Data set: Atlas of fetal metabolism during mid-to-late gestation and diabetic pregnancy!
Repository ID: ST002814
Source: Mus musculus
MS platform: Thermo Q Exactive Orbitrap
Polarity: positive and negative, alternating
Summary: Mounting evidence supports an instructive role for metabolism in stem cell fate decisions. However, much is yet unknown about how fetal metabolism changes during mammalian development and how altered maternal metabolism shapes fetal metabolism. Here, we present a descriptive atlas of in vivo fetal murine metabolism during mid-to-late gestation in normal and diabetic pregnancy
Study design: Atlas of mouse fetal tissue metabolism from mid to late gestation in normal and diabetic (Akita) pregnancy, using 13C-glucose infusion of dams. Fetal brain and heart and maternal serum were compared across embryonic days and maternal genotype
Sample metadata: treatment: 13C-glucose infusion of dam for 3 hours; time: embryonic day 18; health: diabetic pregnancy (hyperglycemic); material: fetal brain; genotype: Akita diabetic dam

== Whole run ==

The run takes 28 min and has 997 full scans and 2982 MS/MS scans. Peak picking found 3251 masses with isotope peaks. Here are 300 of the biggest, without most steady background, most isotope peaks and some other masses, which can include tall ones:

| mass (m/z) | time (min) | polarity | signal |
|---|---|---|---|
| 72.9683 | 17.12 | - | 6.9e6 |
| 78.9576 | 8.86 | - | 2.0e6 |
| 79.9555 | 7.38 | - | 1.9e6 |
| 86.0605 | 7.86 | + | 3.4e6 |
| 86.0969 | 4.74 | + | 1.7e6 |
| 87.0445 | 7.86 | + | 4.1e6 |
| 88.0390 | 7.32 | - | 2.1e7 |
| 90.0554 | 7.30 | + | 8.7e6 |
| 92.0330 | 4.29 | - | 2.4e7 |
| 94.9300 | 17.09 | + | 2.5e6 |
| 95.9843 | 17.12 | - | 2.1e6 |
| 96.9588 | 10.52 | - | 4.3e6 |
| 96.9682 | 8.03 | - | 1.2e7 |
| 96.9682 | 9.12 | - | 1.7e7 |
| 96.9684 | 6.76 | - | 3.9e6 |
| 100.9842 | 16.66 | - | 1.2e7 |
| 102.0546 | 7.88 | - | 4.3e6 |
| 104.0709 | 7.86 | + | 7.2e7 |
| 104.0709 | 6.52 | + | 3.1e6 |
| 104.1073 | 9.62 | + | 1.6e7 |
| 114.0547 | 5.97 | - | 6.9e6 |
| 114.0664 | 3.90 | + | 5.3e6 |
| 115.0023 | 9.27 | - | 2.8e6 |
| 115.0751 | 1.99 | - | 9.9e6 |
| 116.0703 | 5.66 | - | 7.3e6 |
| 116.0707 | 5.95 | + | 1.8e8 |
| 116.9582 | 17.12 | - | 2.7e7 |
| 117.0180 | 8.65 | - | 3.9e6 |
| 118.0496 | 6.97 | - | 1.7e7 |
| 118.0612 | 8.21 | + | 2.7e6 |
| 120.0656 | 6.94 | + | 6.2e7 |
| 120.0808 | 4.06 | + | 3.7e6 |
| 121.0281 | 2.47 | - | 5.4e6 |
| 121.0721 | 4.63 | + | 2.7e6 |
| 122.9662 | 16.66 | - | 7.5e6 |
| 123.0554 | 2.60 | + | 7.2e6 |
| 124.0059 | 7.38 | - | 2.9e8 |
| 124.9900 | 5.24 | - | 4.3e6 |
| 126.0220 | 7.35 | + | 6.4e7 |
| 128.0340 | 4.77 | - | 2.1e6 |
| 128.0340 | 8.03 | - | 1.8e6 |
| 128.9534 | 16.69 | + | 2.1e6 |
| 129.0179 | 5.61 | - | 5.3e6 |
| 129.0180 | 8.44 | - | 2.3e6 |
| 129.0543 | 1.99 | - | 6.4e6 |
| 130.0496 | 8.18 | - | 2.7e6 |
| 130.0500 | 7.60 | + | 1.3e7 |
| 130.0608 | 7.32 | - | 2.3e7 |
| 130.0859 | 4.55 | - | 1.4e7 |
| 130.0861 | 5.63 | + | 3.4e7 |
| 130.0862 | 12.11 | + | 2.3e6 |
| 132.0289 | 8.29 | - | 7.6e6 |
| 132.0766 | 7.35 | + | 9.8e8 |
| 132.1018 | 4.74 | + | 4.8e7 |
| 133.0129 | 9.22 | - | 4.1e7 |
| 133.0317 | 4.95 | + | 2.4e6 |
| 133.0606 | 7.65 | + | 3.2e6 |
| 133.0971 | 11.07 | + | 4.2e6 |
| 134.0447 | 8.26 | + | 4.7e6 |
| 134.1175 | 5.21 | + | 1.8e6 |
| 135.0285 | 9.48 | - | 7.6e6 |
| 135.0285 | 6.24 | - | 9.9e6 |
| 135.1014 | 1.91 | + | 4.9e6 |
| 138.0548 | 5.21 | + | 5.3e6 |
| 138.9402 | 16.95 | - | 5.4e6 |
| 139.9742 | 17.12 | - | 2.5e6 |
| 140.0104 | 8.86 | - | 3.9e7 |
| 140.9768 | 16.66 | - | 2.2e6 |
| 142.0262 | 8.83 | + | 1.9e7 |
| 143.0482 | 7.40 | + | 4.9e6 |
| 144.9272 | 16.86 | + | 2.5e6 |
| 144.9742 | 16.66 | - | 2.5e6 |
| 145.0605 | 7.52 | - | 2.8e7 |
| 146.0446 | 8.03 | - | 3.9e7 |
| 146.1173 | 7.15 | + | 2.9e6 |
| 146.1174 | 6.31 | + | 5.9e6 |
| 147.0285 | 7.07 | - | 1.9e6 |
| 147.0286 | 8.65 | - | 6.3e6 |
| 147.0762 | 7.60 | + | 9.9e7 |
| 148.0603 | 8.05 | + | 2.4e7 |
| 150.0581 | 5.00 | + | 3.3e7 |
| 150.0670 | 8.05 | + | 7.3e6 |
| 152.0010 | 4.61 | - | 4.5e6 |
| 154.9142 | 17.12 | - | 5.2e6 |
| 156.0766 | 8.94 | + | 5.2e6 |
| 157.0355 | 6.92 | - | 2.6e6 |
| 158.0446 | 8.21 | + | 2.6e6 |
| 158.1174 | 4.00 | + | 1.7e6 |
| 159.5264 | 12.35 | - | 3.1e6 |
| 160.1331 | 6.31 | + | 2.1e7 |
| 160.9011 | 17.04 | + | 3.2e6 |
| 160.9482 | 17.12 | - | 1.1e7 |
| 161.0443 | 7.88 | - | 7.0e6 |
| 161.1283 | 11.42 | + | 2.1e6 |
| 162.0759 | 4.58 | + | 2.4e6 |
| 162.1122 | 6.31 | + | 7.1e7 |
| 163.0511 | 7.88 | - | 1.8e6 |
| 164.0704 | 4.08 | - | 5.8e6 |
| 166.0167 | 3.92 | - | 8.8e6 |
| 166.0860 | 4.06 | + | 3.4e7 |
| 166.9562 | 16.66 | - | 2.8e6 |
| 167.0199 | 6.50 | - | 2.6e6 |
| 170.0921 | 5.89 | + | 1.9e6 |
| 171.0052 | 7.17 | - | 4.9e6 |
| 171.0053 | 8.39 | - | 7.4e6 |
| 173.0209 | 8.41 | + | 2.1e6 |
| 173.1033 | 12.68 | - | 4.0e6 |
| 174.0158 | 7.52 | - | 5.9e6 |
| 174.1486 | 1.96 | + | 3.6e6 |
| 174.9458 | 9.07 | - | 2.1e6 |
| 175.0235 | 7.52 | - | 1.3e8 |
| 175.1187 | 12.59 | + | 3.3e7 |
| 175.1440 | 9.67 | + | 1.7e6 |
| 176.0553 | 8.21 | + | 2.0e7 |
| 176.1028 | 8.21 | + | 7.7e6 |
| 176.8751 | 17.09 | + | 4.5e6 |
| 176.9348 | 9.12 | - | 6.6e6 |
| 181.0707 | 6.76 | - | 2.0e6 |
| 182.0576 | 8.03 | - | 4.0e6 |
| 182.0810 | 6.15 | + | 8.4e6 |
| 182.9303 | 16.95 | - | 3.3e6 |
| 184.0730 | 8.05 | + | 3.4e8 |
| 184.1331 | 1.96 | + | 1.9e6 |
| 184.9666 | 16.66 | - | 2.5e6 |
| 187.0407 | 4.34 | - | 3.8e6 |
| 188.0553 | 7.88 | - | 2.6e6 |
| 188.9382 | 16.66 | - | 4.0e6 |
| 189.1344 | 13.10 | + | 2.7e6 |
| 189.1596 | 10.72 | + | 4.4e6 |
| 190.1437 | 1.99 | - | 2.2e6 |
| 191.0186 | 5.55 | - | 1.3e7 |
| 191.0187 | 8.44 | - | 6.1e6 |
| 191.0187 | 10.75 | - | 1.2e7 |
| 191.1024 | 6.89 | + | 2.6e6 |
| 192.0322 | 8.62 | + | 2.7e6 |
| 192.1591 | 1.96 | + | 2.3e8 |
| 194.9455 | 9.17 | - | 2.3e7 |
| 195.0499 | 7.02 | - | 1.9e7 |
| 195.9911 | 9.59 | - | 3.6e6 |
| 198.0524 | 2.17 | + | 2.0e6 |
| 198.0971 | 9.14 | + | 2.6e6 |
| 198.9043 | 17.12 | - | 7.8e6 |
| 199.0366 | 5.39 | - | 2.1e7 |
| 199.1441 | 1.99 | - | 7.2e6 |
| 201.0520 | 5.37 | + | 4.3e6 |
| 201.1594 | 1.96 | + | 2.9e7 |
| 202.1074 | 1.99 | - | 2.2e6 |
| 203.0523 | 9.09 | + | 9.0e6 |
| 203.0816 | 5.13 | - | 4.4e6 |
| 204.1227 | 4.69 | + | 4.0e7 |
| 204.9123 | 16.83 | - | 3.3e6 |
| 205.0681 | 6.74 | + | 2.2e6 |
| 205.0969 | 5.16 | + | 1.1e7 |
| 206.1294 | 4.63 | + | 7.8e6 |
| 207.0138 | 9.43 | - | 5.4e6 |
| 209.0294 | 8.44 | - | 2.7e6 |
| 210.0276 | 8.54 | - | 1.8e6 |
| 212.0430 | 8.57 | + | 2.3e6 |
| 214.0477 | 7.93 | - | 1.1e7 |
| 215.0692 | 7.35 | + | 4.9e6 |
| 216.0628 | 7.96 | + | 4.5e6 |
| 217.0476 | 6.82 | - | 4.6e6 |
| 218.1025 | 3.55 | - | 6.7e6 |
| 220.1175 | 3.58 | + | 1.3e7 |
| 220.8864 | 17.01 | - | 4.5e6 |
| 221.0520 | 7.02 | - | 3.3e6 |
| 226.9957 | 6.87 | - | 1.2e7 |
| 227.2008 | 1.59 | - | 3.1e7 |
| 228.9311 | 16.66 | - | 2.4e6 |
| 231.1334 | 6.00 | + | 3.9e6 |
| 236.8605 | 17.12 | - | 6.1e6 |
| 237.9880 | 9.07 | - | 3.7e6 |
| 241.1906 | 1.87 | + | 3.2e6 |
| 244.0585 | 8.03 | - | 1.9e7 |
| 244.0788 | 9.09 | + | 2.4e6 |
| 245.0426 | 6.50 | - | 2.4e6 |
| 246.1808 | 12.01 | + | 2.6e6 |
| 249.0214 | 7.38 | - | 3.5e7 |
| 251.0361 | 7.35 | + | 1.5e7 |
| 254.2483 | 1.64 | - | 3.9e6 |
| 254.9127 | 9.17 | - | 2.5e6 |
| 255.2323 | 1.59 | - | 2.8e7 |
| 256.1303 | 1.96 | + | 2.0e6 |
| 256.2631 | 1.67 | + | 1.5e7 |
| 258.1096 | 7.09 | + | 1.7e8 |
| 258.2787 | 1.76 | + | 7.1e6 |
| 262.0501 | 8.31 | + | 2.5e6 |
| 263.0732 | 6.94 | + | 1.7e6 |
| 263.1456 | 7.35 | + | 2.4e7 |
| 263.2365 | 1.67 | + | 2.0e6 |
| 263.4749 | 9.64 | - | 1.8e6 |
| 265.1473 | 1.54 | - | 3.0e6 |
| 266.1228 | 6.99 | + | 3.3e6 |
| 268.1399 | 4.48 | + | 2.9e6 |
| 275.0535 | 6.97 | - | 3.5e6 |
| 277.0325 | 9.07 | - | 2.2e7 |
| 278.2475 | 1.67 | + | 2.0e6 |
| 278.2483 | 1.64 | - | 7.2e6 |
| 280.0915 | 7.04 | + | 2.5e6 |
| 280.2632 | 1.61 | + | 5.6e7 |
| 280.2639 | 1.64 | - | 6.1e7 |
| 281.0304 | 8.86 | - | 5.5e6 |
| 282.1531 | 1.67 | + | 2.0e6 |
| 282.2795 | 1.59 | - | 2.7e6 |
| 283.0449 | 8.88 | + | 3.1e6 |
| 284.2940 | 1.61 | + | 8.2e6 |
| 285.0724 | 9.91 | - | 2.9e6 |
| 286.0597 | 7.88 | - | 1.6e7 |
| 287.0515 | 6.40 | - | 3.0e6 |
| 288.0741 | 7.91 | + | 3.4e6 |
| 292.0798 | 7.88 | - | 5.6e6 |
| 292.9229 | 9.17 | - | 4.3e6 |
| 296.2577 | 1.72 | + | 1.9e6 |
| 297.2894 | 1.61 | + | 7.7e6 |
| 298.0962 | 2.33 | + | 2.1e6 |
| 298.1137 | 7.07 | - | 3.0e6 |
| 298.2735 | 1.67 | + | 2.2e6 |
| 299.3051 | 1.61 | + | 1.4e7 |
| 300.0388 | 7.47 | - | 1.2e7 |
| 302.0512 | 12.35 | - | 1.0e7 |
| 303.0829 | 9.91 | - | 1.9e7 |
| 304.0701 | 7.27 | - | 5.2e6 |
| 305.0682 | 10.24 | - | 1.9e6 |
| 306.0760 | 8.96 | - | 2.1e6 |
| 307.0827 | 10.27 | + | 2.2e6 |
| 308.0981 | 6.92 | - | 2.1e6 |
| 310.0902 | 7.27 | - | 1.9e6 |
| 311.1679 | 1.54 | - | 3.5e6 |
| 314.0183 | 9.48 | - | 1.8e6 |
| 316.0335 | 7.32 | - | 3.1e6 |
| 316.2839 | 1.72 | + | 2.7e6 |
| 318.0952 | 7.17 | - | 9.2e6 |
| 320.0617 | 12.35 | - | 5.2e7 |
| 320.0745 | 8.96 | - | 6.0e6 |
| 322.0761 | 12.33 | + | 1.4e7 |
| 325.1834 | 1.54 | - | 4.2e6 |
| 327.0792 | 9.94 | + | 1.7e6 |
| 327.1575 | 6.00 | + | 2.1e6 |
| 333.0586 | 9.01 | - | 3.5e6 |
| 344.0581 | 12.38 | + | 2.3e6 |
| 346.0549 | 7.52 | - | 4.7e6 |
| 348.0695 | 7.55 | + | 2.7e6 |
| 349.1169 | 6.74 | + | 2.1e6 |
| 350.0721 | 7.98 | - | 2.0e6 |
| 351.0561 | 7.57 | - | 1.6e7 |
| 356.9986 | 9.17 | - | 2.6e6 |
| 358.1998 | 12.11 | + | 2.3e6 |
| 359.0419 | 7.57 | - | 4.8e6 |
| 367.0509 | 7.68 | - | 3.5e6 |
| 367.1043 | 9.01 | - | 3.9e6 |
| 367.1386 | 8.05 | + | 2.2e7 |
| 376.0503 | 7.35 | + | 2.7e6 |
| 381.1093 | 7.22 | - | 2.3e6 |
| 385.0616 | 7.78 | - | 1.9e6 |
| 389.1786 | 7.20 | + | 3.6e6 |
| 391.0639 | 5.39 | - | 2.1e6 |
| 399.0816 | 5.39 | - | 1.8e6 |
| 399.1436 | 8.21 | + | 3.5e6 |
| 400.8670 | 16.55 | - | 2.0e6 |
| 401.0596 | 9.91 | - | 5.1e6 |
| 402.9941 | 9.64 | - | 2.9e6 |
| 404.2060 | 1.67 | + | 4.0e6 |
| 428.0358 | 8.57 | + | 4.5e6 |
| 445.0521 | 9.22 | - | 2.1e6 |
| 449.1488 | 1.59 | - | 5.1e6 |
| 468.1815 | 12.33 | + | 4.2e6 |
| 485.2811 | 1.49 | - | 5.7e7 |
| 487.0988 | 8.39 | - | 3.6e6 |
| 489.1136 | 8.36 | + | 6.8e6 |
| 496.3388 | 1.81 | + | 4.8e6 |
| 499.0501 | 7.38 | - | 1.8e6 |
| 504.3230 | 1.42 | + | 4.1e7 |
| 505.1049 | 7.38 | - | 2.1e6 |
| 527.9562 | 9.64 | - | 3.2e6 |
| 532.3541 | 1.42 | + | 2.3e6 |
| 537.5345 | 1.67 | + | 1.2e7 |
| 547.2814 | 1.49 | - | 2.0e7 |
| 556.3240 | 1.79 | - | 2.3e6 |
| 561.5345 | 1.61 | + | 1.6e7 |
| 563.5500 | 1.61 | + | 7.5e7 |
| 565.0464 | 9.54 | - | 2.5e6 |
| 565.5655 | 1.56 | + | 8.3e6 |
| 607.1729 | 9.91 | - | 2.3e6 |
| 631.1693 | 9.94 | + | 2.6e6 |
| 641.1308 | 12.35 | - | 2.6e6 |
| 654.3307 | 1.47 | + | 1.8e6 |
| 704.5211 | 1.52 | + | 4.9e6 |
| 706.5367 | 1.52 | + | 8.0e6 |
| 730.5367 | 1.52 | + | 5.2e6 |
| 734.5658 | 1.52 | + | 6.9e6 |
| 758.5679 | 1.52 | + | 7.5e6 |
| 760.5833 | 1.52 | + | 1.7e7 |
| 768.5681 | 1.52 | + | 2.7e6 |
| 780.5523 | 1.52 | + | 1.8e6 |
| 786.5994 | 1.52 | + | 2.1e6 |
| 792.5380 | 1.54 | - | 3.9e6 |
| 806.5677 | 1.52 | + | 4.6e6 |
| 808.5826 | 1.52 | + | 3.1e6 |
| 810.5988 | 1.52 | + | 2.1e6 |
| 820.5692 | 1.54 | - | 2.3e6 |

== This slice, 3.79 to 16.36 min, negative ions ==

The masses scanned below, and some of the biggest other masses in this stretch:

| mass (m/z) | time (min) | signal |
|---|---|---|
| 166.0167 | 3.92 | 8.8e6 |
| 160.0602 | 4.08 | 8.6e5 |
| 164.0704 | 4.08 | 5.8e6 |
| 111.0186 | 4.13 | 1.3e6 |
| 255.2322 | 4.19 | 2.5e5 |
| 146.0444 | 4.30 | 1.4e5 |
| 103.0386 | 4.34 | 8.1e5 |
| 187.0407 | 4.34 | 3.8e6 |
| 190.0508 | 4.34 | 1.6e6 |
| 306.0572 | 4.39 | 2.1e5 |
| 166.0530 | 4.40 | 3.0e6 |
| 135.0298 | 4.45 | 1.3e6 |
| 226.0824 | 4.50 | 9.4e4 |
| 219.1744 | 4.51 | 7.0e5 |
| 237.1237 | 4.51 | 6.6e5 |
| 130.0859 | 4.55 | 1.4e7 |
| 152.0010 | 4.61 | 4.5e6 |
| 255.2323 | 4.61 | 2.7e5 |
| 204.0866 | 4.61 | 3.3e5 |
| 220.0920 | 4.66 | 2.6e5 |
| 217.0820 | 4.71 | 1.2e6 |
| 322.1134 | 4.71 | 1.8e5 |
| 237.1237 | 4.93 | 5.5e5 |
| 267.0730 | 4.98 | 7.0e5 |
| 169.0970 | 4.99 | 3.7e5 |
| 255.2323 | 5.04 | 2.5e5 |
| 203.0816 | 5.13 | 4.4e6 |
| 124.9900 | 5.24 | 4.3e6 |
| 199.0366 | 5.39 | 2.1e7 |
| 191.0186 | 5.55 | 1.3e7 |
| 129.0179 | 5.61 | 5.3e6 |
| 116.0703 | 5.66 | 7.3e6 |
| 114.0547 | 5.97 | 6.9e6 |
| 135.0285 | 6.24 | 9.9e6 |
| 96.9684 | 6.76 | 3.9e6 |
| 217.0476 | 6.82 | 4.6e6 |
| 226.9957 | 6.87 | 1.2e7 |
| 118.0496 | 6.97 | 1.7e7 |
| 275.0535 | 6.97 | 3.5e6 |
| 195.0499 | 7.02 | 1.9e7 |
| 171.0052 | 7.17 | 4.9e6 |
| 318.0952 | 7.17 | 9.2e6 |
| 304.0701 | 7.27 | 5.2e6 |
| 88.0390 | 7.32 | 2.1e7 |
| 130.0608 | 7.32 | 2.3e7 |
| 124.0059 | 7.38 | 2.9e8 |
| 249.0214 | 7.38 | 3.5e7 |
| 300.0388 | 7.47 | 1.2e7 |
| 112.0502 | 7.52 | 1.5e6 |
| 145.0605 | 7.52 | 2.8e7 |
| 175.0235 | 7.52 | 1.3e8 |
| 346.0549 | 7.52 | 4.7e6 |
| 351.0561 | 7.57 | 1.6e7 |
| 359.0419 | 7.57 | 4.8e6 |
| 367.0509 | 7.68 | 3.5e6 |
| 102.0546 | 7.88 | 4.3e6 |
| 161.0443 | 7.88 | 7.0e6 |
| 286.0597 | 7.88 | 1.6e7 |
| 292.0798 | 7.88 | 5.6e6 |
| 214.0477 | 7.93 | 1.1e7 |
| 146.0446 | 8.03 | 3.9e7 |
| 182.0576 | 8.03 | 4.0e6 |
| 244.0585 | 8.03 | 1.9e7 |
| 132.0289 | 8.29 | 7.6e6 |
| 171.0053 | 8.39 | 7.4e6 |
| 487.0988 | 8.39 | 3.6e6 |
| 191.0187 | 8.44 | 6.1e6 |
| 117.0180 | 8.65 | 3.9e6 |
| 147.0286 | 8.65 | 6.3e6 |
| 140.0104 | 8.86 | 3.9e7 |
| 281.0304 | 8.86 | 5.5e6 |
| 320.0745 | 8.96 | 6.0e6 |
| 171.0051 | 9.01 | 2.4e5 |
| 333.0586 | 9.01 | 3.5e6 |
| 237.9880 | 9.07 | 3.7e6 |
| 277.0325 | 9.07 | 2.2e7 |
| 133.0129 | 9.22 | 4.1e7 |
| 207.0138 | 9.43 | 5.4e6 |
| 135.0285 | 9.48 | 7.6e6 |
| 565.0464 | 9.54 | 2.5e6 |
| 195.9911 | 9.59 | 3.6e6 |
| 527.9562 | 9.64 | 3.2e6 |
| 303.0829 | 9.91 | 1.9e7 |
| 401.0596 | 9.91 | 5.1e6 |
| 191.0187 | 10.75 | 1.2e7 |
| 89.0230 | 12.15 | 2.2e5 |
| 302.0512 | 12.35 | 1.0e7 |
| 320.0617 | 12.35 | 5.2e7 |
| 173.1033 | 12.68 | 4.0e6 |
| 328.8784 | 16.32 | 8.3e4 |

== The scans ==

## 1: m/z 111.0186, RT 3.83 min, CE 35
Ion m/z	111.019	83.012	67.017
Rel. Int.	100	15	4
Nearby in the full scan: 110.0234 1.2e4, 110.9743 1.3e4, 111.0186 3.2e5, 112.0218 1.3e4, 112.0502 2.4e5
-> Likely inorganic or metal-containing ion. This scan alone may not settle the call. (p = 0.78)

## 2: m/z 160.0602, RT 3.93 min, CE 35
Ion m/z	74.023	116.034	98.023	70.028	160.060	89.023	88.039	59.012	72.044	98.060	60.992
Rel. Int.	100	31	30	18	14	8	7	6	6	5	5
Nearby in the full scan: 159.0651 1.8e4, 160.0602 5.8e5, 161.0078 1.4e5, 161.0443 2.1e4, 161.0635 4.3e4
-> [M-H]- of C6H11NO4, probably N-acetyl-threonine, CC(=O)NC(C(=O)O)C(C)O.

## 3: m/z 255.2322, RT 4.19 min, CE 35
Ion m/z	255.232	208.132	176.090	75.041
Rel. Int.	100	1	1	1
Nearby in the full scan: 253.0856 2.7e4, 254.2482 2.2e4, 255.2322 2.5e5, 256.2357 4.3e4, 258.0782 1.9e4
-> Best ion formula, uncertain: C16H31O2-.

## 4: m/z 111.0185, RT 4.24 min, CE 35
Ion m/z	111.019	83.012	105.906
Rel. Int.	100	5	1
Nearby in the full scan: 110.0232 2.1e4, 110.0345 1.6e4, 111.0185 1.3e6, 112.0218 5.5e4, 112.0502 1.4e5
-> Likely inorganic or metal-containing ion. This scan alone may not settle the call. (p = 0.78)

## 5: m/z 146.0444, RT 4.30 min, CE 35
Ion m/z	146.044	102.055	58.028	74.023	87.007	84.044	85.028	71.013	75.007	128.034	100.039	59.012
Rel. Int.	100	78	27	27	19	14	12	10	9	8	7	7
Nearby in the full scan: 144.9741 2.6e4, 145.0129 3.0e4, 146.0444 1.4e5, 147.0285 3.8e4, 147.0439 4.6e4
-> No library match. No formula scored well. Mass differences fit H2O to 128.034, CO2 to 102.055, C2H5NO2 to 71.013.

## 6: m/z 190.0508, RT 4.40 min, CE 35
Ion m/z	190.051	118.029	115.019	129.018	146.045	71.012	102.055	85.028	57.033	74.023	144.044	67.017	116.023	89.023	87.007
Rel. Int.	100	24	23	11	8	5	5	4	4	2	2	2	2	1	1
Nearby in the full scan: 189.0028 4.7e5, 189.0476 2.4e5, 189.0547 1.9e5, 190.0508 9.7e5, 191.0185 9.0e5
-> Best ion formula, uncertain: C10H8NO3-. (p = 0.73).
Annotated peaks: 190.051 C10H8NO3- precursor | 118.029 C7H4NO- loss of C3H4O2

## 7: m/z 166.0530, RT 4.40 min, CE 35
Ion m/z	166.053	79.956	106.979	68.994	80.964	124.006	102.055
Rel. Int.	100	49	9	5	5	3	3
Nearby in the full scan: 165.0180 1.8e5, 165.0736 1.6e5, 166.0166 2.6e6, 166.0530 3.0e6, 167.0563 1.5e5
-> Likely inorganic or metal-containing ion. This scan alone may not settle the call. (p = 0.76)

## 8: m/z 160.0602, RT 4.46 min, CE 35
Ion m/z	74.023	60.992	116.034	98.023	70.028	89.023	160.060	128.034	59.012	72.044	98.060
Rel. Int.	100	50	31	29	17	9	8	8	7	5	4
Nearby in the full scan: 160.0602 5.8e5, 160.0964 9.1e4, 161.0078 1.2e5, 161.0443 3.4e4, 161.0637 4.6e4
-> [M-H]- of C6H11NO4, probably N-acetyl-threonine, CC(=O)NC(C(=O)O)C(C)O.

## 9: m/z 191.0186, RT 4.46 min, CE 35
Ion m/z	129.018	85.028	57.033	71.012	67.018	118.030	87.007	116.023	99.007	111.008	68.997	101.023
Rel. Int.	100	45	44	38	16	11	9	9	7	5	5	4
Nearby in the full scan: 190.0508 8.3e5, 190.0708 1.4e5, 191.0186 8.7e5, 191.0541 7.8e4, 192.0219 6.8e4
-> Composition C6H7O7-; not identified further.

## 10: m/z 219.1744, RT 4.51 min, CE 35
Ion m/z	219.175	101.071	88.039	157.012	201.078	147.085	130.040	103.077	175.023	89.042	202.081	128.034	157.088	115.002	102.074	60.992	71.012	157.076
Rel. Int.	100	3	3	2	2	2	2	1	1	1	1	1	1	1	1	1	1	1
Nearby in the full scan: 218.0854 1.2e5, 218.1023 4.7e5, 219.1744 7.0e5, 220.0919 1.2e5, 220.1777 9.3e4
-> Best ion formula, uncertain: C15H23O-. This scan alone may not settle the call.

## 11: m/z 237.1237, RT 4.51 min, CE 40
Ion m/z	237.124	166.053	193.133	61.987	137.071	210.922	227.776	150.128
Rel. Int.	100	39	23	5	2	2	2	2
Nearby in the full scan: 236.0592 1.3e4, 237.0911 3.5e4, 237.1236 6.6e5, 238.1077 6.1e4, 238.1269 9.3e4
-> Best ion formula, uncertain: C12H17N2O3-. This scan alone may not settle the call.

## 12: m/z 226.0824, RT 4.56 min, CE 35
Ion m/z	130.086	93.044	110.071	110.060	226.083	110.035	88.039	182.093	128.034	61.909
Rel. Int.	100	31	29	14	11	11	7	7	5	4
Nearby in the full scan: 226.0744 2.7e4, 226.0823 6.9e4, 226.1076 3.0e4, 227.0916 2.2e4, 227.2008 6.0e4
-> Best ion formula, uncertain: C9H12N3O4-. This scan alone may not settle the call.

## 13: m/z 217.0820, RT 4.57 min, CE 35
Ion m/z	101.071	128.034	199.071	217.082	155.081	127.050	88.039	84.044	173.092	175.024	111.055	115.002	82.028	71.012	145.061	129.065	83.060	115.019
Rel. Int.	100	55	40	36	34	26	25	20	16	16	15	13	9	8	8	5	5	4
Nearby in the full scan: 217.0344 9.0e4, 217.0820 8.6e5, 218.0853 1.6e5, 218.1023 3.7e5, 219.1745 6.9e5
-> Best ion formula, uncertain: C8H13N2O5-. The call may need more than this one scan.

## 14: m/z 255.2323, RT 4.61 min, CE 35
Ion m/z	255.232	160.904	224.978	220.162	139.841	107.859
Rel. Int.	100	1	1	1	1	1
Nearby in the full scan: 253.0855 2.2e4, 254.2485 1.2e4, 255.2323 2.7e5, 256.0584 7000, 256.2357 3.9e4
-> Composition C16H31O2-; not identified further.

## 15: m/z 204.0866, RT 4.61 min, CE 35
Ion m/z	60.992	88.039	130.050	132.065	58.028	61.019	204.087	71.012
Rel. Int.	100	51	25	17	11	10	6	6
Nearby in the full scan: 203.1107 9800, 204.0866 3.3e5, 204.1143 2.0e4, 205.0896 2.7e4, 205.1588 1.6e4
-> Best ion formula, uncertain: C8H14NO5-. The call may need more than this one scan.

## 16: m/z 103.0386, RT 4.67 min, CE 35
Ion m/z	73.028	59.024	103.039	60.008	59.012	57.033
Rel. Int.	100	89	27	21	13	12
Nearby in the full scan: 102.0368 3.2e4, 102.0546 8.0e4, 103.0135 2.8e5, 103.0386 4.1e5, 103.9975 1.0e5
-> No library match. No formula scored well. Mass differences fit CH2O to 73.028, CH2O2 to 57.033.

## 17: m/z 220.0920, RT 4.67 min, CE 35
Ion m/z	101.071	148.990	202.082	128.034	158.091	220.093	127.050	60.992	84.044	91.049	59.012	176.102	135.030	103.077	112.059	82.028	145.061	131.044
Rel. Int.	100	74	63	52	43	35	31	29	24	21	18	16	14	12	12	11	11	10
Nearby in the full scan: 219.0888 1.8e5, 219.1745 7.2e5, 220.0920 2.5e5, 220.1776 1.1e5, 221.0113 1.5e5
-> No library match. No formula scored well. Mass differences fit H2O to 202.082, CO2 to 176.102, C2H5NO2 to 145.061, C5H7NO3 to 91.049.

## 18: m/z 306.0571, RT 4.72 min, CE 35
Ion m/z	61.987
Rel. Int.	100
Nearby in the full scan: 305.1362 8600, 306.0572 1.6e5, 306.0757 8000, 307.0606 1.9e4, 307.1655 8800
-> Likely inorganic or metal-containing ion. (p = 0.80)

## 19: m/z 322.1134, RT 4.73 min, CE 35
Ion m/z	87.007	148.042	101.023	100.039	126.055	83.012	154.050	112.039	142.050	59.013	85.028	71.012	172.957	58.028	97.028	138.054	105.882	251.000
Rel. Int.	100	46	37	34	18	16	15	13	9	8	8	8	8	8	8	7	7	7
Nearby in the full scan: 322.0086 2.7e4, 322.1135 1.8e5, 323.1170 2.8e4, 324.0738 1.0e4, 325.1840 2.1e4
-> Likely formula C12H21NO9 ([M-H]-, ion C12H20NO9-).

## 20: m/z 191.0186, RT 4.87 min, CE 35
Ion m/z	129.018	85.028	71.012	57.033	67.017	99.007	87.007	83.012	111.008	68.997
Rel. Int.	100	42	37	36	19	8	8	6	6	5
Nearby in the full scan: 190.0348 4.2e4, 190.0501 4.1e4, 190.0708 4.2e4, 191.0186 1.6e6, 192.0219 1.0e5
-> Composition C6H7O7-; not identified further.

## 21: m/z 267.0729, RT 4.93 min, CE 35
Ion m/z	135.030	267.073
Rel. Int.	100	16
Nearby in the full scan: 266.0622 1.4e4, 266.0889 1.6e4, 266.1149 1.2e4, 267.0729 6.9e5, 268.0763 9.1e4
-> [M-H]- of C10H12N4O5, probably Inosine, O=c1nc[nH]c2c1ncn2C1OC(CO)C(O)C1O. (p = 0.74).
Annotated peaks: 267.073 C10H11N4O5- precursor | 135.030 C4H7O5-
Candidates for C10H12N4O5 [M-H]-, with the chance of each: Inosine, O=c1nc[nH]c2c1ncn2C1OC(CO)C(O)C1O (0.74) | Allopurinol riboside, OCC1OC(n2ncc3c(O)ncnc32)C(O)C1O (0.06) | not listed (0.20)

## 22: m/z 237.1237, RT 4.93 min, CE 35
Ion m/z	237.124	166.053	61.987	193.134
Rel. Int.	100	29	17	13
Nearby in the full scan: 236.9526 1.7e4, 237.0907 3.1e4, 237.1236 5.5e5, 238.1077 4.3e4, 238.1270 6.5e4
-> Best ion formula, uncertain: C12H17N2O3-. This scan alone may not settle the call.

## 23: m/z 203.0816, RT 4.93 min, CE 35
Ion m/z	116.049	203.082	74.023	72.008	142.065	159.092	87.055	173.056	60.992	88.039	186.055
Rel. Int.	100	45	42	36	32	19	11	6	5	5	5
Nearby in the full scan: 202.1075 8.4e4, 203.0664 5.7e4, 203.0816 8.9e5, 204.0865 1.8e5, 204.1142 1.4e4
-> Best ion formula, uncertain: C11H11N2O2-. The call may need more than this one scan.

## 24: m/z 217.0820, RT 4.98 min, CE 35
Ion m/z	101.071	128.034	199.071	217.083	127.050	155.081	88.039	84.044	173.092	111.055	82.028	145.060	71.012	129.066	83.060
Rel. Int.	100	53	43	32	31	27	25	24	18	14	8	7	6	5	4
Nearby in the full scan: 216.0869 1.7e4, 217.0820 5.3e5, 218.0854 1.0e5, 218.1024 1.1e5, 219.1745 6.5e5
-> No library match. No formula scored well. Mass differences fit H2O to 199.071, CO2 to 173.092, C5H7NO3 to 88.039.

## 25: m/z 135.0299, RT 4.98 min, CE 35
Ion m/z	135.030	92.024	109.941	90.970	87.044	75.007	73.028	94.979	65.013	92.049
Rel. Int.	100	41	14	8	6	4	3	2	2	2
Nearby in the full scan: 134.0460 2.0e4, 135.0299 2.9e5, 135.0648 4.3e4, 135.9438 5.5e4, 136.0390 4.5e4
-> Best ion formula, uncertain: C4H7O5-. May be an in-source fragment.

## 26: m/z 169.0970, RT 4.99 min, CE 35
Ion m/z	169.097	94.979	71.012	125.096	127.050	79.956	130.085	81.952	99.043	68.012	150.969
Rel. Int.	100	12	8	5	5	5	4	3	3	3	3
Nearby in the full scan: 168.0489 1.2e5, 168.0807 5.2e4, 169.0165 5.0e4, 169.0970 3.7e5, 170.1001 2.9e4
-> Best ion formula, uncertain: C8H13N2O2-. The call may need more than this one scan.

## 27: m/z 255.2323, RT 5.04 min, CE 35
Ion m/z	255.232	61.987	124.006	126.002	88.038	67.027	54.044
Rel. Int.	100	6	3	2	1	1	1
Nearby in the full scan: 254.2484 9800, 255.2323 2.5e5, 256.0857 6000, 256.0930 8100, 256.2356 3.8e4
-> Best ion formula, uncertain: C16H31O2-.

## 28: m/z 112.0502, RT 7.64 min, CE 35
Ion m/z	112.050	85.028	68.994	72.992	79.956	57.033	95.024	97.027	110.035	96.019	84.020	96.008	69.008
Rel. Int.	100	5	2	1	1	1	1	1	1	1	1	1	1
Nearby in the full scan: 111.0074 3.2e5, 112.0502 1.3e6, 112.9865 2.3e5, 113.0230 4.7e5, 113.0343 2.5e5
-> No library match. No formula scored well. Mass differences fit NH3 to 95.024, C2H4 to 84.020.

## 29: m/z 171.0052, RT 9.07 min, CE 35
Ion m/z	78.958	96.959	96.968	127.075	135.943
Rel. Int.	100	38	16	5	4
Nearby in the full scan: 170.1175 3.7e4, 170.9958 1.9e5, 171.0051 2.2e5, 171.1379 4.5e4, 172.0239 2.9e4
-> Composition C3H8O6P-; not identified further. The spectrum may be mixed.

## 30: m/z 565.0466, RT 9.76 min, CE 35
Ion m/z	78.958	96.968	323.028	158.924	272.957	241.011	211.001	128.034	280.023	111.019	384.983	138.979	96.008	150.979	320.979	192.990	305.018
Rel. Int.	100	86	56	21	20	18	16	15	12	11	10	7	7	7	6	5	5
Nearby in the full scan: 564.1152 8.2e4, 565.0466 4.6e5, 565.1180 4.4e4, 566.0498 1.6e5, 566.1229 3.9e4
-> Composition C15H23N2O17P2-; not identified further. This scan alone may not settle the call.

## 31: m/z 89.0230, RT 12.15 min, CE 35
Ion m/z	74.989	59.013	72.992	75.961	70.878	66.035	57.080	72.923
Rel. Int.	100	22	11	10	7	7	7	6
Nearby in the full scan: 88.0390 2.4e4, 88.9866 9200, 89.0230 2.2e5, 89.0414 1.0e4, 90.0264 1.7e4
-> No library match. No formula scored well. Mass differences fit CH2O to 59.013. Small ions: 66.035 C4H4N-.

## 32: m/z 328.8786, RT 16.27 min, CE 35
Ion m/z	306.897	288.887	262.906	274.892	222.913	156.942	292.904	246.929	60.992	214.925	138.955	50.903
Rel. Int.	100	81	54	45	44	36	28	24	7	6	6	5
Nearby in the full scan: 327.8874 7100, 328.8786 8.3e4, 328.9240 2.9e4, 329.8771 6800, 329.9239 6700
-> Likely inorganic or metal-containing ion. (p = 0.80)

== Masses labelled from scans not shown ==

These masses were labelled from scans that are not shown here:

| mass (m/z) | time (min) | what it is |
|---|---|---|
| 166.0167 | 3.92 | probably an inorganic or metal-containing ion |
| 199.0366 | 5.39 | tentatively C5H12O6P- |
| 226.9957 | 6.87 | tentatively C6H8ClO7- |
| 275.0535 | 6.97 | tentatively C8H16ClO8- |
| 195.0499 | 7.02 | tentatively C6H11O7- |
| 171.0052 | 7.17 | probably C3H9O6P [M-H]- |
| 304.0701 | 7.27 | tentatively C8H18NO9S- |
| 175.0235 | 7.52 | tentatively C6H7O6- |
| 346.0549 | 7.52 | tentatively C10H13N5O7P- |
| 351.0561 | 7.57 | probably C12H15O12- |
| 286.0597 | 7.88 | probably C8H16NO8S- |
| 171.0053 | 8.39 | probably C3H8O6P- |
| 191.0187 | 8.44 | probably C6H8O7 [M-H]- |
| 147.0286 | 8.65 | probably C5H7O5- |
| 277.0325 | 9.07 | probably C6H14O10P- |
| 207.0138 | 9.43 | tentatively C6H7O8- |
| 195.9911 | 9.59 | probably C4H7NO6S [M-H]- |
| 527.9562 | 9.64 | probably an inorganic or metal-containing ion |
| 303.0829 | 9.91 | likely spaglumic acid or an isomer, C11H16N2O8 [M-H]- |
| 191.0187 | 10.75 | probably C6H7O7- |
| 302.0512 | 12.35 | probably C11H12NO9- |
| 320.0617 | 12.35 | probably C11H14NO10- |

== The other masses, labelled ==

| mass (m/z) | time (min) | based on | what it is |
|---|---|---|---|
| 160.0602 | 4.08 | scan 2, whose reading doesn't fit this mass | unknown |
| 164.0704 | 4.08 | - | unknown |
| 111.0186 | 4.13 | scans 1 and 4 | probably an inorganic or metal-containing ion |
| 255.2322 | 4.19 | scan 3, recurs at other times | tentatively C16H31O2- (perhaps background, or a peak's tail) |
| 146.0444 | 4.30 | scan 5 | unknown |
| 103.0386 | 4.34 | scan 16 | unknown |
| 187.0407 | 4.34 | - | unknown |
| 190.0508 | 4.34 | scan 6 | tentatively C10H8NO3- |
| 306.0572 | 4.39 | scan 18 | probably an inorganic or metal-containing ion |
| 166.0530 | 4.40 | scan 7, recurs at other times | probably an inorganic or metal-containing ion (perhaps background, or a peak's tail) |
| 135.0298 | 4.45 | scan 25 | tentatively C4H7O5- |
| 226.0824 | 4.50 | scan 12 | tentatively C9H12N3O4- |
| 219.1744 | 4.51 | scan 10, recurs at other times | tentatively C15H23O- (perhaps background, or a peak's tail) |
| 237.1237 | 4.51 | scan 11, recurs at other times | tentatively C12H17N2O3- (perhaps background, or a peak's tail) |
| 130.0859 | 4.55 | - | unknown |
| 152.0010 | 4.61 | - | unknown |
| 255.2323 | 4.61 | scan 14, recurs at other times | probably C16H31O2- (perhaps background, or a peak's tail) |
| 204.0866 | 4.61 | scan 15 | tentatively C8H14NO5- |
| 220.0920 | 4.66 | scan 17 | unknown |
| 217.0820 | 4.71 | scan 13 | tentatively C8H13N2O5- |
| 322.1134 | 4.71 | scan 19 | probably C12H21NO9 [M-H]- |
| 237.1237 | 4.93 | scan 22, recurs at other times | tentatively C12H17N2O3- (perhaps background, or a peak's tail) |
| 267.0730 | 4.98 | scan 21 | likely Inosine, C10H12N4O5 [M-H]- |
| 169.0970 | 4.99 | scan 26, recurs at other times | tentatively C8H13N2O2- (perhaps background, or a peak's tail) |
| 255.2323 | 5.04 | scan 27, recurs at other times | tentatively C16H31O2- (perhaps background, or a peak's tail) |
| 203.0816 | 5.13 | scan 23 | tentatively C11H11N2O2- |
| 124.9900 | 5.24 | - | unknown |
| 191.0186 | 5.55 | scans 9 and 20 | probably C6H7O7- |
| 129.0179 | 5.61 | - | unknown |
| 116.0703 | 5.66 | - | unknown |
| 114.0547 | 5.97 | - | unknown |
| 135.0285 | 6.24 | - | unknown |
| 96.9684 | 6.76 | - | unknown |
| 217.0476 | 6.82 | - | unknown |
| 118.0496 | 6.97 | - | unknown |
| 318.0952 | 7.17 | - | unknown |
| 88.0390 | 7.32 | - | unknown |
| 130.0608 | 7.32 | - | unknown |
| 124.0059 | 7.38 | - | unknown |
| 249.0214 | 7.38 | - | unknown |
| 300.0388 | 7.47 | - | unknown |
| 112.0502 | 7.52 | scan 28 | unknown |
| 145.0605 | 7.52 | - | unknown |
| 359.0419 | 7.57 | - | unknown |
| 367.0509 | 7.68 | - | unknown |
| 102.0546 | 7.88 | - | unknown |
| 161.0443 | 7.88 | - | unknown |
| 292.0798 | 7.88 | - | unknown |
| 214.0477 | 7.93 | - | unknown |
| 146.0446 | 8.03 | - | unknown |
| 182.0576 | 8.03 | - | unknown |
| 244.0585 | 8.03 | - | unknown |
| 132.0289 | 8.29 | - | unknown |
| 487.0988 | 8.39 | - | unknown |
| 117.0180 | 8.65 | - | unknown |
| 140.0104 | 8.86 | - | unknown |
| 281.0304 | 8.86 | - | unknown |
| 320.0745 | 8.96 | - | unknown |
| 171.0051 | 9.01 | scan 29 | probably C3H8O6P- (the spectrum may be mixed) |
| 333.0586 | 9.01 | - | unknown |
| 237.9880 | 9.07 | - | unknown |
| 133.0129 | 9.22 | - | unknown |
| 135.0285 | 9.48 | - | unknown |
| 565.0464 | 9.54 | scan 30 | probably C15H23N2O17P2- |
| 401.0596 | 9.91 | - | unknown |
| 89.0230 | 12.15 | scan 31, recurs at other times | unknown (perhaps background, or a peak's tail) |
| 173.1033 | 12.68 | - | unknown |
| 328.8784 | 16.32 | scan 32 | probably an inorganic or metal-containing ion |